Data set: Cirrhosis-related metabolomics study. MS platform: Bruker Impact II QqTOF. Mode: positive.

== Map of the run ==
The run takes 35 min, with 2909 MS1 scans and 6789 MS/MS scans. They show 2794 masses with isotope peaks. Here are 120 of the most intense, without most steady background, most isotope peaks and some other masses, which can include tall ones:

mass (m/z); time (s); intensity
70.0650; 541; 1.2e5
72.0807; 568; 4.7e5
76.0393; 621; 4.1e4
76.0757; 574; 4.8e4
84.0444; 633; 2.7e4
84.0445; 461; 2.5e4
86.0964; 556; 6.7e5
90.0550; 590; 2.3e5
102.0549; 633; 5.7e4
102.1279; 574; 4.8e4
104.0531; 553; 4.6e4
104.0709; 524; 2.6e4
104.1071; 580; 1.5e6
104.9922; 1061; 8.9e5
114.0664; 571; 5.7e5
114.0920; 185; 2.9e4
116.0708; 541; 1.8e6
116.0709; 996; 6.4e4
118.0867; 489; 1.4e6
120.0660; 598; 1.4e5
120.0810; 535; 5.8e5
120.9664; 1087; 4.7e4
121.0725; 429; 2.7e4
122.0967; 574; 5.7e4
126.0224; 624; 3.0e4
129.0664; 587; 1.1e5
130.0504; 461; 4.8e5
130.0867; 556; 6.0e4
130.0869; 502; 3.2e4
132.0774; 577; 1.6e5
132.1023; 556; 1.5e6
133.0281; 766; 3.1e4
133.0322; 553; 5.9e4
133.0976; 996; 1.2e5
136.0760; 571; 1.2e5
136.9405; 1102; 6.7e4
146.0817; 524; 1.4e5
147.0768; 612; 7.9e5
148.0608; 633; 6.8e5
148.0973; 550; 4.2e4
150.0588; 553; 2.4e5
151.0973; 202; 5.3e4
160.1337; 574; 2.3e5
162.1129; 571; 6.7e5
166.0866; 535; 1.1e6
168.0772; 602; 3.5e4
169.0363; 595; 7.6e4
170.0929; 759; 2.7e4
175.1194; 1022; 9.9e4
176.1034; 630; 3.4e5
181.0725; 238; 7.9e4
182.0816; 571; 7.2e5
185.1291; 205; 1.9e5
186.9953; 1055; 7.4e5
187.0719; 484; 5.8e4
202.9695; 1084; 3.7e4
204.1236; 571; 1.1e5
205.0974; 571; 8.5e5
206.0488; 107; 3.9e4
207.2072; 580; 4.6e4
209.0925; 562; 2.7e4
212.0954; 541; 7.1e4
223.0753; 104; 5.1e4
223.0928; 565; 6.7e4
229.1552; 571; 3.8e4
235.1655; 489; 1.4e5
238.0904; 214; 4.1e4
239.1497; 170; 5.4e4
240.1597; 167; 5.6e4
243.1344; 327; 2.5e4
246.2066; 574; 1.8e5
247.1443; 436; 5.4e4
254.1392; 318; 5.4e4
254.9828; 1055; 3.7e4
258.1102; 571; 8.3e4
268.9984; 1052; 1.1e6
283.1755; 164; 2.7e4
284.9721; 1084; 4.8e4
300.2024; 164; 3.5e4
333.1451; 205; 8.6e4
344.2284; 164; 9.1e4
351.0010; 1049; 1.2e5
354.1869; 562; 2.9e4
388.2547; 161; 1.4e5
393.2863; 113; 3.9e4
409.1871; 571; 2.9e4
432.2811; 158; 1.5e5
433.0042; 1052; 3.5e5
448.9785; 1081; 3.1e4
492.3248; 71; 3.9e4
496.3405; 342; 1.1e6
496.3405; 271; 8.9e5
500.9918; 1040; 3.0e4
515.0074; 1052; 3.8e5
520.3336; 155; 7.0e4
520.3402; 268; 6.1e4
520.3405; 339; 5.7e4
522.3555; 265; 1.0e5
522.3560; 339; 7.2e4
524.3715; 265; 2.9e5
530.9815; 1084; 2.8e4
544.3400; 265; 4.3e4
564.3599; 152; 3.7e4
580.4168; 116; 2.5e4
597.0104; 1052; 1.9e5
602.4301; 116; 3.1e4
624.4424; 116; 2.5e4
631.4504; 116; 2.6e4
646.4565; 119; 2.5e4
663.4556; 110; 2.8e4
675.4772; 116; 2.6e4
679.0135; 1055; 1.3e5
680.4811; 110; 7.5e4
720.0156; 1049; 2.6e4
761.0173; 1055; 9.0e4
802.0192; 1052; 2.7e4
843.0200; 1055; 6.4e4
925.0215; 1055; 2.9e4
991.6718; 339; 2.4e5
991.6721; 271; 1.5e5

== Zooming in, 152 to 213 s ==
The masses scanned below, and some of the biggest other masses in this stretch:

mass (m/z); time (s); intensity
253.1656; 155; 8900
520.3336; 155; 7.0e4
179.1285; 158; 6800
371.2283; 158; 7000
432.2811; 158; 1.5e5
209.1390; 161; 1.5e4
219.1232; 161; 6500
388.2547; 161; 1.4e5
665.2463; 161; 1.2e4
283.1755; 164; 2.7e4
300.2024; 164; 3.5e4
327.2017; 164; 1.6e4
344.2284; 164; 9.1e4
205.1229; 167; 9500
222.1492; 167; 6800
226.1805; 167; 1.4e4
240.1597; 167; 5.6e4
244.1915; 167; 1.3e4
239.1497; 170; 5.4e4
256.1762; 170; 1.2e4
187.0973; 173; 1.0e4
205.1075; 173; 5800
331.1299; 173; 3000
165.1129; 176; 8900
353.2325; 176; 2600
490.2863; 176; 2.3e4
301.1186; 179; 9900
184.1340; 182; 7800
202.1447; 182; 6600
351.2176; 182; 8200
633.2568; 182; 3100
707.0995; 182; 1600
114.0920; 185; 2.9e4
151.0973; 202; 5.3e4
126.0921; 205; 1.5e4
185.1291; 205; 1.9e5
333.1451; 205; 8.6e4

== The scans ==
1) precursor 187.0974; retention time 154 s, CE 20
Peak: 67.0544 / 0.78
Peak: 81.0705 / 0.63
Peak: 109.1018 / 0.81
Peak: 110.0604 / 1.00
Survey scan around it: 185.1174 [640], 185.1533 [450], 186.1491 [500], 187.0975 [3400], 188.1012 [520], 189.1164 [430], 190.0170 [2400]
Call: Ion C9H15O4+, likely [M+H]+ of C9H14O4; structure open. This scan alone may not settle the call.
Peaks: 109.1018 = C8H13+ (loss of CH2O4); 81.0705 = C6H9+; 67.0544 = C5H7+

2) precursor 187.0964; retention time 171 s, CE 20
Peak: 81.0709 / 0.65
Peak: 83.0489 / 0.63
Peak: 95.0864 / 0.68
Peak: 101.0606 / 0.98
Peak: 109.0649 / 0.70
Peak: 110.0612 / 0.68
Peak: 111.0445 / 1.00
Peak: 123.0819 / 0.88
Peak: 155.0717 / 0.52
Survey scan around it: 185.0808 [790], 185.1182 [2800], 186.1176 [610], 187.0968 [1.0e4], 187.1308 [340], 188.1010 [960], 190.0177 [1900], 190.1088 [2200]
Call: Ion C9H15O4+, likely [M+H]+ of C9H14O4; structure open.
Peaks: 155.0717 = C8H11O3+ (loss of CH4O); 123.0819 = C8H11O+ (loss of CH2O2 + H2O); 111.0445 = C6H7O2+ (loss of C3H8O2); 109.0649 = C7H9O+ (loss of C2H6O3); 101.0606 = C5H9O2+ (loss of C4H6O2); 95.0864 = C7H11+ (loss of C2H4O4); 83.0489 = C5H7O+; 81.0709 = C6H9+

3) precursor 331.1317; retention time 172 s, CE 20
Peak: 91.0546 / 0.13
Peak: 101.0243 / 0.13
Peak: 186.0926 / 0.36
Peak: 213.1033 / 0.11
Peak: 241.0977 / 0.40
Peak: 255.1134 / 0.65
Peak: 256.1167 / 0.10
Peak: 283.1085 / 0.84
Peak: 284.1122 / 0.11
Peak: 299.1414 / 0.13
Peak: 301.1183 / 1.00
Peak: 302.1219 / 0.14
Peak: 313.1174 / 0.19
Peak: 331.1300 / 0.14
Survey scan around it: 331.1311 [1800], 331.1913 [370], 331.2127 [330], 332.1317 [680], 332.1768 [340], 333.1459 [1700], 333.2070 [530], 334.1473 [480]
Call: Ion formula probably C17H19N2O5+.
Peaks: 331.1300 = C17H19N2O5+ (precursor); 313.1174 = C17H17N2O4+ (loss of H2O); 301.1183 = C16H17N2O4+ (loss of CH2O); 283.1085 = C16H15N2O3+ (loss of CH4O2); 255.1134 = C15H15N2O2+ (loss of C2H4O3); 241.0977 = C14H13N2O2+ (loss of C3H6O3); 213.1033 = C13H13N2O+; 186.0926 = C12H12NO+; 101.0243 = C4H5O3+; 91.0546 = C7H7+

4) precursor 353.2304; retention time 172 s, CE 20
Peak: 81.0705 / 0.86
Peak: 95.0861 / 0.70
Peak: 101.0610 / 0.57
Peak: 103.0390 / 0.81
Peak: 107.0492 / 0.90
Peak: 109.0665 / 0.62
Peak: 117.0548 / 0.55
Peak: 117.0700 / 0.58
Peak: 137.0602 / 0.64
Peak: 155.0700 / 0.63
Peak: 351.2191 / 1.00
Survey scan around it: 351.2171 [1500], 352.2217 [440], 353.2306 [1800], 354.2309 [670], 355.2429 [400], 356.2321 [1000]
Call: Ion formula probably C20H33O5+. This scan alone may not settle the call.
Peaks: 155.0700 = C8H11O3+; 137.0602 = C8H9O2+; 117.0700 = C9H9+; 117.0548 = C5H9O3+; 109.0665 = C7H9O+; 107.0492 = C7H7O+; 103.0390 = C4H7O3+; 101.0610 = C5H9O2+; 95.0861 = C7H11+; 81.0705 = C6H9+

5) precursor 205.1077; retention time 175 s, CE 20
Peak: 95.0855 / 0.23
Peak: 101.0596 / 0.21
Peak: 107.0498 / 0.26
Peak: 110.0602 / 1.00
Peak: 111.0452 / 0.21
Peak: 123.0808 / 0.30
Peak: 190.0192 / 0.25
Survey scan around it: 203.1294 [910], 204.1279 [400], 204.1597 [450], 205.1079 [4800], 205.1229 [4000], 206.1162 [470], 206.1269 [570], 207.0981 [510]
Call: Ion formula probably C9H17O5+. This scan alone may not settle the call. Some main peaks are unassigned, so the spectrum may be mixed.

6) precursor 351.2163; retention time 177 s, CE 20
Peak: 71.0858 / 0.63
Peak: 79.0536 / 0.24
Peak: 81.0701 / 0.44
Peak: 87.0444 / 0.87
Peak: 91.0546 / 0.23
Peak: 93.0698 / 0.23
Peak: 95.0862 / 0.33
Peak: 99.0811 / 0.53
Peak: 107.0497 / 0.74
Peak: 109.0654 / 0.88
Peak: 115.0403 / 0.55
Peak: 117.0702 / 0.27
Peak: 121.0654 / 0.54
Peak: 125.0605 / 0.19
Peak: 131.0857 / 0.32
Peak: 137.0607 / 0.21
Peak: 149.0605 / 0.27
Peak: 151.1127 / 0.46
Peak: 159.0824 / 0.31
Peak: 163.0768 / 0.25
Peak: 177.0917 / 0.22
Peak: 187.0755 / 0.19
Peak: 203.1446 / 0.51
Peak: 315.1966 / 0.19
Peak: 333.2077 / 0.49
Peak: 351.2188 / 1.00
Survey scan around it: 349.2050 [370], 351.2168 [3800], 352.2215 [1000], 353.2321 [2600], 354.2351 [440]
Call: Ion C20H31O5+, likely [M+H]+ of C20H30O5; structure open.
Peaks: 351.2188 = C20H31O5+ (precursor); 333.2077 = C20H29O4+ (loss of H2O); 315.1966 = C20H27O3+ (loss of 2 H2O); 203.1446 = C14H19O+; 187.0755 = C12H11O2+; 177.0917 = C11H13O2+; 163.0768 = C10H11O2+; 159.0824 = C11H11O+; 151.1127 = C10H15O+; 149.0605 = C9H9O2+; 137.0607 = C8H9O2+; 131.0857 = C10H11+; 125.0605 = C7H9O2+; 121.0654 = C8H9O+; 117.0702 = C9H9+; 115.0403 = C5H7O3+; 109.0654 = C7H9O+; 107.0497 = C7H7O+; 99.0811 = C6H11O+; 95.0862 = C7H11+; 93.0698 = C7H9+; 91.0546 = C7H7+; 87.0444 = C4H7O2+; 81.0701 = C6H9+; 79.0536 = C6H7+; 71.0858 = C5H11+

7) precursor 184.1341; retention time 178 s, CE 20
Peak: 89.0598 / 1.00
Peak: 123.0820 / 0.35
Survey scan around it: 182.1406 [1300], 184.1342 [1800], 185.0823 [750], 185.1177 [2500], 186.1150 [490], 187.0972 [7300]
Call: Ion formula probably C10H18NO2+.
Peaks: 123.0820 = C8H11O+ (loss of C2H7NO)

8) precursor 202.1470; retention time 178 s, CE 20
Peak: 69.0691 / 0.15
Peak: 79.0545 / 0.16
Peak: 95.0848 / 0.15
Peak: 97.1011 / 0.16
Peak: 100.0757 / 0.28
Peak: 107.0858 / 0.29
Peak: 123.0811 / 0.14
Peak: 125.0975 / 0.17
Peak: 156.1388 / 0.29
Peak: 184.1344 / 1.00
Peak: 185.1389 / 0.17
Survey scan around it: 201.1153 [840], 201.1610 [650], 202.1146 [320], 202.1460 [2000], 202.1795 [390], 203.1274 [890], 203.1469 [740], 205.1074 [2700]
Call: Tentatively 9-(methylamino)-9-oxononanoic acid, CNC(=O)CCCCCCCC(=O)O (C10H19NO3, [M+H]+). Class: Fatty Acyls.
Peaks: 184.1344 = C10H18NO2+ (loss of H2O); 156.1388 = C9H18NO+ (loss of CH2O2); 125.0975 = C8H13O+ (loss of C2H7NO2); 123.0811 = C8H11O+; 107.0858 = C8H11+; 100.0757 = C5H10NO+; 97.1011 = C7H13+; 95.0848 = C7H11+; 79.0545 = C6H7+; 69.0691 = C5H9+
Chance of each structure for C10H19NO3 [M+H]+: 9-(methylamino)-9-oxononanoic acid, CNC(=O)CCCCCCCC(=O)O (0.69); none of these (0.31)

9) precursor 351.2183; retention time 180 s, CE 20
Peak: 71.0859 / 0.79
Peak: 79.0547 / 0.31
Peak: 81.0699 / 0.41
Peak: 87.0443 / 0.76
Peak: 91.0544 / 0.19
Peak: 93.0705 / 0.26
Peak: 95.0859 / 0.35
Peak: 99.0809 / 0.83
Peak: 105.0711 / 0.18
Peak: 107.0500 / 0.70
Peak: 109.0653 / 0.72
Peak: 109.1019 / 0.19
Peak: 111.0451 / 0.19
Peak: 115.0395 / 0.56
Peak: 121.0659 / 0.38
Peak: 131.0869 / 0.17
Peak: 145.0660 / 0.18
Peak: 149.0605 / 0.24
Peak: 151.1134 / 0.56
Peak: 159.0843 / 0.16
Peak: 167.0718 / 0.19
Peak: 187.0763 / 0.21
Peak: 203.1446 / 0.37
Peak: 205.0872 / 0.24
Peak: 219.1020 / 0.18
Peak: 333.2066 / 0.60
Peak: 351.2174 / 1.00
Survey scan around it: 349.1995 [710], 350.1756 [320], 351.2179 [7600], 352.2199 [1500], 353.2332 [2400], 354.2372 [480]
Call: Ion C20H31O5+, likely [M+H]+ of C20H30O5; structure open.
Peaks: 351.2174 = C20H31O5+ (precursor); 333.2066 = C20H29O4+ (loss of H2O); 219.1020 = C13H15O3+; 205.0872 = C12H13O3+; 203.1446 = C14H19O+; 187.0763 = C12H11O2+; 167.0718 = C9H11O3+; 151.1134 = C10H15O+; 149.0605 = C9H9O2+; 145.0660 = C10H9O+; 131.0869 = C10H11+; 121.0659 = C8H9O+; 115.0395 = C5H7O3+; 111.0451 = C6H7O2+; 109.1019 = C8H13+; 109.0653 = C7H9O+; 107.0500 = C7H7O+; 105.0711 = C8H9+; 99.0809 = C6H11O+; 95.0859 = C7H11+; 93.0705 = C7H9+; 91.0544 = C7H7+; 87.0443 = C4H7O2+; 81.0699 = C6H9+; 79.0547 = C6H7+; 71.0859 = C5H11+

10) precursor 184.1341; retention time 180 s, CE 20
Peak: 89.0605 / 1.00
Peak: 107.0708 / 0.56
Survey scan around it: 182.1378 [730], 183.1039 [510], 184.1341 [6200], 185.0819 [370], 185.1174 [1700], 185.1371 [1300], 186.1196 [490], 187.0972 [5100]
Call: Elutes with scan 8, and together they fit one molecule, C10H19NO3, as [M+H]+ there and [M+H-H2O]+ here. So this ion is probably C10H18NO2+.

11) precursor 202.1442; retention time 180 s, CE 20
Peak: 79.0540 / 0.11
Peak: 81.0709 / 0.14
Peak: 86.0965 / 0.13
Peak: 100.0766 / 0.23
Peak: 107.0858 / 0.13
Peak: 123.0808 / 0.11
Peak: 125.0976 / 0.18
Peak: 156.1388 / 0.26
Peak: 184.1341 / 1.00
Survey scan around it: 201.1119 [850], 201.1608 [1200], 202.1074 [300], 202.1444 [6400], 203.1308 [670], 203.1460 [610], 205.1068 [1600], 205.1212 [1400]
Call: Tentatively 9-(methylamino)-9-oxononanoic acid, CNC(=O)CCCCCCCC(=O)O (C10H19NO3, [M+H]+). Class: Fatty Acyls.
Peaks: 184.1341 = C10H18NO2+ (loss of H2O); 156.1388 = C9H18NO+ (loss of CH2O2); 125.0976 = C8H13O+ (loss of C2H7NO2); 123.0808 = C8H11O+; 107.0858 = C8H11+; 100.0766 = C5H10NO+; 86.0965 = C5H12N+; 81.0709 = C6H9+; 79.0540 = C6H7+
Chance of each structure for C10H19NO3 [M+H]+: 9-(methylamino)-9-oxononanoic acid, CNC(=O)CCCCCCCC(=O)O (0.69); none of these (0.31)

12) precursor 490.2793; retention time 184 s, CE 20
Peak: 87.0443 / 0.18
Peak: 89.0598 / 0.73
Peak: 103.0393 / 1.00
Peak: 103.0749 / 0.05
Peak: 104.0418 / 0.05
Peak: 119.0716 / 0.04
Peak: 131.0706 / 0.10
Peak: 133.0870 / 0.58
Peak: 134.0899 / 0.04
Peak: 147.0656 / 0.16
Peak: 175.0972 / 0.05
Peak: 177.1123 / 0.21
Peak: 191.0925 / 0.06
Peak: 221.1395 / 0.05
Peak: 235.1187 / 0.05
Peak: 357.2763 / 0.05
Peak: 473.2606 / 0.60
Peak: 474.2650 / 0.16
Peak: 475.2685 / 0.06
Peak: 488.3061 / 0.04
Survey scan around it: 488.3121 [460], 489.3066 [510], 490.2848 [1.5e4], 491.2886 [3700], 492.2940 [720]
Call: Small ions: 89.0598 C4H9O2+, 87.0443 C4H7O2+.

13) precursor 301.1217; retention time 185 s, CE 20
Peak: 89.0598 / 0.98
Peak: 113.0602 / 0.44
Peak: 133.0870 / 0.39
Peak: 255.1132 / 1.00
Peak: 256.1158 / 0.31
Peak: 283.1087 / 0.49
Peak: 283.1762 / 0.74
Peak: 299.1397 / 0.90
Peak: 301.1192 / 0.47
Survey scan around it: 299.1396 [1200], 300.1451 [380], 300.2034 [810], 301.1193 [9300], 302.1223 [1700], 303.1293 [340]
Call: The ion is C16H17N2O4+. This scan alone may not settle the call.
Peaks: 301.1192 = C16H17N2O4+ (precursor); 283.1087 = C16H15N2O3+ (loss of H2O); 255.1132 = C15H15N2O2+ (loss of CH2O2); 113.0602 = C6H9O2+

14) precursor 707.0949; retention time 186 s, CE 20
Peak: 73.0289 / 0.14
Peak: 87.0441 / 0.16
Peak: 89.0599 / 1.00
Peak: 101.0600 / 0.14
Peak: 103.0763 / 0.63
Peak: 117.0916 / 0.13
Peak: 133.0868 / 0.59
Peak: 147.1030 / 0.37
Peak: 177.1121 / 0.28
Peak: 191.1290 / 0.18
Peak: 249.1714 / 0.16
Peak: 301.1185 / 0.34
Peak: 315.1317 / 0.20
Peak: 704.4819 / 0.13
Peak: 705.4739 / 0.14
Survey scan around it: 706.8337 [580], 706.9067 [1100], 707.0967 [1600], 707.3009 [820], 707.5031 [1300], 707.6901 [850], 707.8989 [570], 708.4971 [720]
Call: Small ions: 89.0599 C4H9O2+, 87.0441 C4H7O2+, 73.0289 C3H5O2+. The spectrum may be mixed.

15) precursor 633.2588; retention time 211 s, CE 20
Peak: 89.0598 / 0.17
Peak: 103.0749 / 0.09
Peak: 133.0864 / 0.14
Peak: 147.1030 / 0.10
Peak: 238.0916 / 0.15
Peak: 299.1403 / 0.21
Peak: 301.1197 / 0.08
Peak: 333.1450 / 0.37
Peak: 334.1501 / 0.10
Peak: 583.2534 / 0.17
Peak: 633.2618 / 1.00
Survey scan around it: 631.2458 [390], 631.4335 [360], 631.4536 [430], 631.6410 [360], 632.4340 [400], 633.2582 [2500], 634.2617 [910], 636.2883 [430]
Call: Ion formula probably C33H37N4O9+. The call may need more than this one scan.
Peaks: 633.2618 = C33H37N4O9+ (precursor); 238.0916 = C8H16NO7+; 147.1030 = C7H15O3+; 103.0749 = C5H11O2+

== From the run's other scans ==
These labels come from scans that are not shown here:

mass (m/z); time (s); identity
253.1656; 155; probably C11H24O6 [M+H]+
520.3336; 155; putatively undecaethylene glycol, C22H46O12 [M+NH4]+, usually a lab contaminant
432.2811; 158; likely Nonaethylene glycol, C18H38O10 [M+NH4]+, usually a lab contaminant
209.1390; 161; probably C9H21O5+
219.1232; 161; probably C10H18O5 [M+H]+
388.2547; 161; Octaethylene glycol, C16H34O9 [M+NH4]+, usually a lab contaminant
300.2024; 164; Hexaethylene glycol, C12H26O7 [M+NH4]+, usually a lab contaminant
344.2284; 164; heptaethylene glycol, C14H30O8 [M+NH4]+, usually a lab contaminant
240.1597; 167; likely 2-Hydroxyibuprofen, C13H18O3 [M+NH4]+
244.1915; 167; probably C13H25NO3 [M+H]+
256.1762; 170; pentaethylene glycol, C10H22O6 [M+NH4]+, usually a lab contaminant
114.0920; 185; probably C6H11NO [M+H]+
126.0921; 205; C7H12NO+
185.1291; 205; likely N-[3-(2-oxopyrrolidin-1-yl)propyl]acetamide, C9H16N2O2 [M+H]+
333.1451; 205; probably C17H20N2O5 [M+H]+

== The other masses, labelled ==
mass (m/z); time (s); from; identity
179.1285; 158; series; likely a PEG-type polymer or detergent, in a series with steps of C2H4O
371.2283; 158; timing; probably [M+H]+ of the molecule that gives 388.2547 (Octaethylene glycol), usually a lab contaminant
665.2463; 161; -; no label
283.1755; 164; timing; probably [M+H]+ of the molecule that gives 300.2024 (Hexaethylene glycol), usually a lab contaminant
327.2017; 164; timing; probably [M+H]+ of the molecule that gives 344.2284 (heptaethylene glycol), usually a lab contaminant
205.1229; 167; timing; probably [M+H-H2O]+ of the molecule that gives 240.1597 (likely 2-Hydroxyibuprofen)
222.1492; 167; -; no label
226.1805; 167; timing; probably [M+H-H2O]+ of the molecule that gives 244.1915 (C13H25NO3)
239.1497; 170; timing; probably [M+H]+ of the molecule that gives 256.1762 (pentaethylene glycol), usually a lab contaminant
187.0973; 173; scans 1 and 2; probably C9H14O4 [M+H]+
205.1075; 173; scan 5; tentatively C9H17O5+ (the spectrum may be mixed)
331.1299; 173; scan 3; tentatively C17H19N2O5+
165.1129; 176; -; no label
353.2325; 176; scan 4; tentatively C20H33O5+
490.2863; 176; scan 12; no label
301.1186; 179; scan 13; probably C16H17N2O4+
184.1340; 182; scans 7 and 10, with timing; probably [M+H-H2O]+ of the molecule that gives 202.1447 (tentatively 9-(methylamino)-9-oxononanoic acid)
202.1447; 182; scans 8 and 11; tentatively 9-(methylamino)-9-oxononanoic acid, C10H19NO3 [M+H]+
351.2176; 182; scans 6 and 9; probably C20H30O5 [M+H]+
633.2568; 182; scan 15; tentatively C33H37N4O9+
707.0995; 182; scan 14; no label
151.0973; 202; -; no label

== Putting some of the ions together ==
- At 161 s, 2 masses probably come from one molecule, Octaethylene glycol (C16H34O9), usually a lab contaminant: 388.2547 [M+NH4]+ and 371.2283 [M+H]+.
- At 164 s, 2 masses probably come from one molecule, heptaethylene glycol (C14H30O8), usually a lab contaminant: 344.2284 [M+NH4]+ and 327.2017 [M+H]+.
- At 164 s, 2 masses probably come from one molecule, Hexaethylene glycol (C12H26O7), usually a lab contaminant: 300.2024 [M+NH4]+ and 283.1755 [M+H]+.
- At 167 s, 2 masses probably come from one molecule, likely 2-Hydroxyibuprofen (C13H18O3): 240.1597 [M+NH4]+ and 205.1229 [M+H-H2O]+.
- At 167 s, 2 masses probably come from one molecule, C13H25NO3: 244.1915 [M+H]+ and 226.1805 [M+H-H2O]+.
- At 170 s, 2 masses probably come from one molecule, pentaethylene glycol (C10H22O6), usually a lab contaminant: 256.1762 [M+NH4]+ and 239.1497 [M+H]+.
- At 182 s, 2 masses probably come from one molecule, tentatively 9-(methylamino)-9-oxononanoic acid (C10H19NO3): 202.1447 [M+H]+ and 184.1340 [M+H-H2O]+.